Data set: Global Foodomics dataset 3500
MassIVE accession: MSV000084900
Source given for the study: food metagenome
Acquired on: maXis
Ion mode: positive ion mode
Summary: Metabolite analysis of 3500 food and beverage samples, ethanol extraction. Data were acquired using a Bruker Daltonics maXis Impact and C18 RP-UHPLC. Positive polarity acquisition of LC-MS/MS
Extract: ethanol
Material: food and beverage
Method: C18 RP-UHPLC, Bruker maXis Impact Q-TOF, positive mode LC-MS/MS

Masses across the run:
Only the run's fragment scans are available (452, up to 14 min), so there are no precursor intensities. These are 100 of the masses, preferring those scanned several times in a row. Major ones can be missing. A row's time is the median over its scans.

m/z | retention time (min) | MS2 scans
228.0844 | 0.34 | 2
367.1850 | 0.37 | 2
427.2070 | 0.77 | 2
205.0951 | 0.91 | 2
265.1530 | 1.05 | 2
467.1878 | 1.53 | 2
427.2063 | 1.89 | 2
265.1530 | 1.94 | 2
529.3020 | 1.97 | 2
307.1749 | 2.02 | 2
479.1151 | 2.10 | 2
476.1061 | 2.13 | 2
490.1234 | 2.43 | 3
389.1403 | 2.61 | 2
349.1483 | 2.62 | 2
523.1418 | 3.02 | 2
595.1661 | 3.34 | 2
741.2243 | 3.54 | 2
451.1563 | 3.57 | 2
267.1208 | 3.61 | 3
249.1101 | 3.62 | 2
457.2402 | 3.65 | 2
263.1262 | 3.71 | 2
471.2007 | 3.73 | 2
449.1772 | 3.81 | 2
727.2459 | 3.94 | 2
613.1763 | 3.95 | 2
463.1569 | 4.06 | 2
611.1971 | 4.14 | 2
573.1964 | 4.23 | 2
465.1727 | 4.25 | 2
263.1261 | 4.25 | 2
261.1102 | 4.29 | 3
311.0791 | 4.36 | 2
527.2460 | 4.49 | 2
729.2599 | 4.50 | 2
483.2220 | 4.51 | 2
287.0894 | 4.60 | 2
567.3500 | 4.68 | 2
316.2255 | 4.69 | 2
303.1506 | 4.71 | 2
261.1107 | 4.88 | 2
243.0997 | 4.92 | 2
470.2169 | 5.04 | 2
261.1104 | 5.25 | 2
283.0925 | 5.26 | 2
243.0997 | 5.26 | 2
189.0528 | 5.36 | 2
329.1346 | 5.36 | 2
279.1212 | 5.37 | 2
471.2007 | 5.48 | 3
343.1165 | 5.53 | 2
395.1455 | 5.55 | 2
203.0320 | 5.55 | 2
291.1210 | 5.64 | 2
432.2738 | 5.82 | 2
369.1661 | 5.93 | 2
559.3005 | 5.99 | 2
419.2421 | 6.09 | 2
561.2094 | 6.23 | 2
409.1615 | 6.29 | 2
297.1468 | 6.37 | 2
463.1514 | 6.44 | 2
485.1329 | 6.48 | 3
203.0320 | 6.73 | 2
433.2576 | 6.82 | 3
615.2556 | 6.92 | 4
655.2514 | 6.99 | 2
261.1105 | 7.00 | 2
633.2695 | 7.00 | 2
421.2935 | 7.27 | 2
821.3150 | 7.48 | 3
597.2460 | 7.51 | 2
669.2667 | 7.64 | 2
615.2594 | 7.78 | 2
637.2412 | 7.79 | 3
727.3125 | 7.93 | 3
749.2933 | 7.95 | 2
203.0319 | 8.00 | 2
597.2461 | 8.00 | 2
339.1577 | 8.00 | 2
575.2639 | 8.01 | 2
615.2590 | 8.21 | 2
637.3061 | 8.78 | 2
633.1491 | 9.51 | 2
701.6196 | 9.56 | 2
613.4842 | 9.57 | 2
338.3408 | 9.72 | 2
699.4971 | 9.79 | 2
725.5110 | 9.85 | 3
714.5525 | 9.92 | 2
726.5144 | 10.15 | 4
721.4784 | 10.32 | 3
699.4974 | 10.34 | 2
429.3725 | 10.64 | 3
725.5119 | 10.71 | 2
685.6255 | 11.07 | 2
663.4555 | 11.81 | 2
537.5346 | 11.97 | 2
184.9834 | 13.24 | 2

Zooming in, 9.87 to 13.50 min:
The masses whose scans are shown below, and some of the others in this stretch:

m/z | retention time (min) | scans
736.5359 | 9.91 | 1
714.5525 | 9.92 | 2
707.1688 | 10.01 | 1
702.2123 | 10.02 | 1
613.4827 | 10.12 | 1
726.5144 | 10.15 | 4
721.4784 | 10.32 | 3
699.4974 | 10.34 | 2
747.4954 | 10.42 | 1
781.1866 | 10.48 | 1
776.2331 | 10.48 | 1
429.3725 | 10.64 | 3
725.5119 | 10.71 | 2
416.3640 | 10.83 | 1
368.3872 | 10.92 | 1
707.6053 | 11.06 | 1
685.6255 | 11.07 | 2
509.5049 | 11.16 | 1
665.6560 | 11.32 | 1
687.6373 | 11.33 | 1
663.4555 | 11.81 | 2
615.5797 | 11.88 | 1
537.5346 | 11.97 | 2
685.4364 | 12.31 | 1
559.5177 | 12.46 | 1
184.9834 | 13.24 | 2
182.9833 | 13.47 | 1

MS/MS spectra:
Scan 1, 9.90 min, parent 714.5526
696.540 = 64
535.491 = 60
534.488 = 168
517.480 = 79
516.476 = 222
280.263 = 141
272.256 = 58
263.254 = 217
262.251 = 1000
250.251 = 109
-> Precursor loses C6H12O6 to 534.488. Peaks explained: 534.488 C34H64NO3+, 516.476 C34H62NO2+, 280.263 C18H34NO+, 262.251 C18H32N+. A weak lead: HexCer 34:2;O3, C40H75NO9, [M+H]+.

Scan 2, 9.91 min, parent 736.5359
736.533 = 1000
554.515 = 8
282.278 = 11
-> Comes out with scan 1, and together they fit one molecule, C40H75NO9, as [M+H]+ there and [M+Na]+ here. A weak lead: HexCer 34:2;O3, C40H75NO9, [M+Na]+. Another ion of the same compound would help confirm this.

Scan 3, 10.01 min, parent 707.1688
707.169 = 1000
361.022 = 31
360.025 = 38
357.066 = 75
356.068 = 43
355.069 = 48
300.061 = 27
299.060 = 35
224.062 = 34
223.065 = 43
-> Reads as siloxane background ion. A better scan would help confirm this.

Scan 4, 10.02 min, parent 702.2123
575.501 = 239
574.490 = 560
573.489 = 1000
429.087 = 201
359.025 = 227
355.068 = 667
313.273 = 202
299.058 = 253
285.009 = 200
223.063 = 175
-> Reads as siloxane background ion. A better scan would help confirm this.

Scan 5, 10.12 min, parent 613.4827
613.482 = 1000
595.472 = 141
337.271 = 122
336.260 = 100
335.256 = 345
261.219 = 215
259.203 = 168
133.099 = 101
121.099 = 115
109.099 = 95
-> Assigned product ions: 335.256 C21H35O3+, 261.219 C18H29O+, 259.203 C18H27O+. C39H65O5+; most likely C39H64O5 as [M+H]+. No structure assigned.

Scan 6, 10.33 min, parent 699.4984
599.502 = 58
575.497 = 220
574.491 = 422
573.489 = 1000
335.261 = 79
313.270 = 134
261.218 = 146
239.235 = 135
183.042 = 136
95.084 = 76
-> Fragment formulas: 575.497 C37H67O4+, 261.218 C18H29O+. Composition C39H72O8P+; not identified further.

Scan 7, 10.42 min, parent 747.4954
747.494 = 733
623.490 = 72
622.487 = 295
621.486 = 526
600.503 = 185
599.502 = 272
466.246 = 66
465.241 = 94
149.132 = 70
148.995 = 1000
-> Fragments: 149.132 C11H17+, 148.995 C2H7NaO4P+. [M+Na]+ of C41H73O8P; a weak lead is CCCCCC=CCC=CCCCCCCCC(=O)OCC(COP(=O)(O)OCC)OC(=O)CCCCCCCC=CCC=CCCCCC or something close to it.

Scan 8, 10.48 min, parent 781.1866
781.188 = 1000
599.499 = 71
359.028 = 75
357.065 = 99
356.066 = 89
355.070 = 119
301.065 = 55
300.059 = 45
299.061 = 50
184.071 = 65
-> Reads as siloxane background ion.

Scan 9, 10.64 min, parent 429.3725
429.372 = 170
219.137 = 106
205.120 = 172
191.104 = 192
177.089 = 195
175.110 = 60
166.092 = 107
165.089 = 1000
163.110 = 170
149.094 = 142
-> Composition C29H49O2+; not identified further.
Candidates, with the chance of each: Cc1c(C)c2c(c(C)c1O)C=CC(C)(CCCC(C)CCCC(C)CCCC(C)C)O2 as [M+H]+ (0.12); Tocopherylquinone, CC1=C(C)C(=O)C(CCC(C)(O)CCCC(C)CCCC(C)CCCC(C)C)=C(C)C1=O as [M+H-H2O]+ (0.09); Cc1c(C)c2c(c(C)c1O)CCC(C)(CCCC(C)CCCC(C)CCCC(C)(C)O)O2 as [M+H-H2O]+ (0.04); 13-hydroxy-alpha-tocopherol, Cc1c(C)c2c(c(C)c1O)CCC(C)(CCCC(C)CCCC(C)CCCC(C)CO)O2 as [M+H-H2O]+ (0.03); not listed (0.72)

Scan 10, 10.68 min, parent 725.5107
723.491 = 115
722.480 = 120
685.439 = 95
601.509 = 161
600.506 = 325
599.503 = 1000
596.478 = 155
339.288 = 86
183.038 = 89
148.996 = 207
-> Composition C41H74O8P+; not identified further. A better scan would help confirm this.

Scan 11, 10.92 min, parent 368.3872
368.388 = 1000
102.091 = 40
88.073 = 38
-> Fragment formulas: 102.091 C5H12NO+, 88.073 C4H10NO+. C24H50NO+; most likely C24H49NO as [M+H]+. No structure assigned.
Candidates for C24H49NO [M+H]+, with the chance of each: tetracosanamide, CCCCCCCCCCCCCCCCCCCCCCCC(N)=O (0.07); 4-icosylmorpholine, CCCCCCCCCCCCCCCCCCCCN1CCOCC1 (0.05); not listed (0.88)

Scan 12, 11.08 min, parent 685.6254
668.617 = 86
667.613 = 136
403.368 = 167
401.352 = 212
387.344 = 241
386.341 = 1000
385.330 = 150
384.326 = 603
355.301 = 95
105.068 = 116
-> Precursor loses H2O to 667.613. Tentative composition C44H81N2O3+.
Candidates for C44H80N2O3 [M+H]+, with the chance of each: CCCCCCCCCCCCCCCCCC(=O)NCc1cccc(CNC(=O)CCCCCCCCCCC(O)CCCCCC)c1 (0.26); not listed (0.74)

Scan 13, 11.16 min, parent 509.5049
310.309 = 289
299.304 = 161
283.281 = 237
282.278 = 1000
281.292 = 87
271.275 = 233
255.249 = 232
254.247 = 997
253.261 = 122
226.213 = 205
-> Fragment formulas: 310.309 C20H40NO+, 282.278 C18H36NO+, 254.247 C16H32NO+, 226.213 C14H28NO+. [M+H]+ of C32H64N2O2; a weak lead is N-[2-(tetradecanoylamino)ethyl]hexadecanamide, CCCCCCCCCCCCCCCC(=O)NCCNC(=O)CCCCCCCCCCCCC or something close to it.

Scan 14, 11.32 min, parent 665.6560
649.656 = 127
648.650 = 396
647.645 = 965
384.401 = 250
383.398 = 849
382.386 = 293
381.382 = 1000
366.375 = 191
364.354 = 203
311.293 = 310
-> Assigned product ions: 647.645 C42H83N2O2+, 381.382 C24H49N2O+. C42H85N2O3+; most likely C42H84N2O3 as [M+H]+. No structure assigned.
Candidates for C42H84N2O3 [M+H]+, with the chance of each: CCCCCCCCCCCCCCCCCC(=O)NCCCCCCNC(=O)CCCCCCCCCCC(O)CCCCCC (in silico) (0.19); not listed (0.81)

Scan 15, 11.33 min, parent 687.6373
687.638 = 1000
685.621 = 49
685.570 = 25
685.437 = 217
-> Comes out with scan 14, and the two masses fit one molecule, C42H84N2O3, as [M+H]+ there and [M+Na]+ here. So this ion is probably C42H84N2NaO3+.

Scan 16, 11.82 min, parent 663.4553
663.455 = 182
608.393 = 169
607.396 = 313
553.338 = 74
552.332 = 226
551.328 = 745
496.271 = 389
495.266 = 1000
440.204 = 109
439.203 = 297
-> Fragments: 551.328 C34H48O4P+, 495.266 C30H40O4P+, 439.203 C26H32O4P+. Tris(2,4-di-tert-butylphenyl)phosphate, C42H63O4P, [M+H]+, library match (level 2). SMILES c1(OP(=O)(Oc2ccc(C(C)(C)C)cc2C(C)(C)C)Oc2ccc(C(C)(C)C)cc2C(C)(C)C)ccc(C(C)(C)C)cc1C(C)(C)C

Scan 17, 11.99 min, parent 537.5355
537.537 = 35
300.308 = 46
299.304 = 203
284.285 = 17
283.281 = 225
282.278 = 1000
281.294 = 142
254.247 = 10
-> Fragment formulas: 299.304 C18H39N2O+, 282.278 C18H36NO+, 281.294 C18H37N2+. [M+H]+ of C34H68N2O2; a weak lead is N-[2-(hexadecanoylamino)ethyl]hexadecanamide, CCCCCCCCCCCCCCCC(=O)NCCNC(=O)CCCCCCCCCCCCCCC or something close to it.

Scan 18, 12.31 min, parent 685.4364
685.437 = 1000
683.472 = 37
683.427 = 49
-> Reads as siloxane background ion. A better scan would help confirm this.

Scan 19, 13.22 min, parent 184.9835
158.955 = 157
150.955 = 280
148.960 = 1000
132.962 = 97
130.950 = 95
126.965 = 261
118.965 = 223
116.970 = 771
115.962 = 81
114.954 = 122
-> Reads as inorganic or metal-containing ion.

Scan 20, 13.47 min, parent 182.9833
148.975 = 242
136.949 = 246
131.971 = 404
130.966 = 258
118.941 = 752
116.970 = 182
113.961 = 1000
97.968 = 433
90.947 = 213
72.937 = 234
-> Reads as inorganic or metal-containing ion.

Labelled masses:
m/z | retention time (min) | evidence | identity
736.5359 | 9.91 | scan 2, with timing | probably [M+Na]+ of the molecule that gives 714.5525 (tentatively HexCer 34:2;O3)
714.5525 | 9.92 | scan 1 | tentatively HexCer 34:2;O3, C40H75NO9 [M+H]+
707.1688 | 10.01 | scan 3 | probably a siloxane background ion
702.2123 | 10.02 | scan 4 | probably a siloxane background ion
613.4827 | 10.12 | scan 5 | probably C39H64O5 [M+H]+
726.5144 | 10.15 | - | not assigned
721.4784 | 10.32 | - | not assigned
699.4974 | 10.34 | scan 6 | C39H72O8P+
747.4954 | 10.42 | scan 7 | tentatively CCCCCC=CCC=CCCCCCCCC(=O)OCC(COP(=O)(O)OCC)OC(=O)CCCCCCCC=CCC=CCCCCC or an isomer, C41H73O8P [M+Na]+
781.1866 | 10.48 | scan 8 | probably a siloxane background ion
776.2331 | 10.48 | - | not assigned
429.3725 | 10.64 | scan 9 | C29H49O2+
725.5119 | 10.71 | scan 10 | probably C41H74O8P+
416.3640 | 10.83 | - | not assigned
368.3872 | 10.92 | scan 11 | probably C24H49NO [M+H]+
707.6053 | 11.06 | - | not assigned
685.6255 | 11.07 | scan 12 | tentatively C44H81N2O3+
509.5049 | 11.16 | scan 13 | tentatively N-[2-(tetradecanoylamino)ethyl]hexadecanamide or an isomer, C32H64N2O2 [M+H]+, usually a lab contaminant
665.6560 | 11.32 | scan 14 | probably C42H84N2O3 [M+H]+
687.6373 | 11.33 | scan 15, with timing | probably [M+Na]+ of the molecule that gives 665.6560 (C42H84N2O3)
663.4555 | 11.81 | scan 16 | putatively Tris(2,4-di-tert-butylphenyl)phosphate, C42H63O4P [M+H]+, usually a lab contaminant
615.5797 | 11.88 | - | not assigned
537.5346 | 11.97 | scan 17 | tentatively N-[2-(hexadecanoylamino)ethyl]hexadecanamide or an isomer, C34H68N2O2 [M+H]+, usually a lab contaminant
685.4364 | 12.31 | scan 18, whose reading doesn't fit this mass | not assigned
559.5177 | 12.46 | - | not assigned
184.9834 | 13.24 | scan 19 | probably an inorganic or metal-containing ion
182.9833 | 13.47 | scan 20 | probably an inorganic or metal-containing ion

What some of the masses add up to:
- At 9.92 min, 2 masses probably come from one molecule, tentatively HexCer 34:2;O3 (C40H75NO9): 714.5525 [M+H]+ and 736.5359 [M+Na]+.
- At 11.32 min, 2 masses probably come from one molecule, C42H84N2O3: 665.6560 [M+H]+ and 687.6373 [M+Na]+.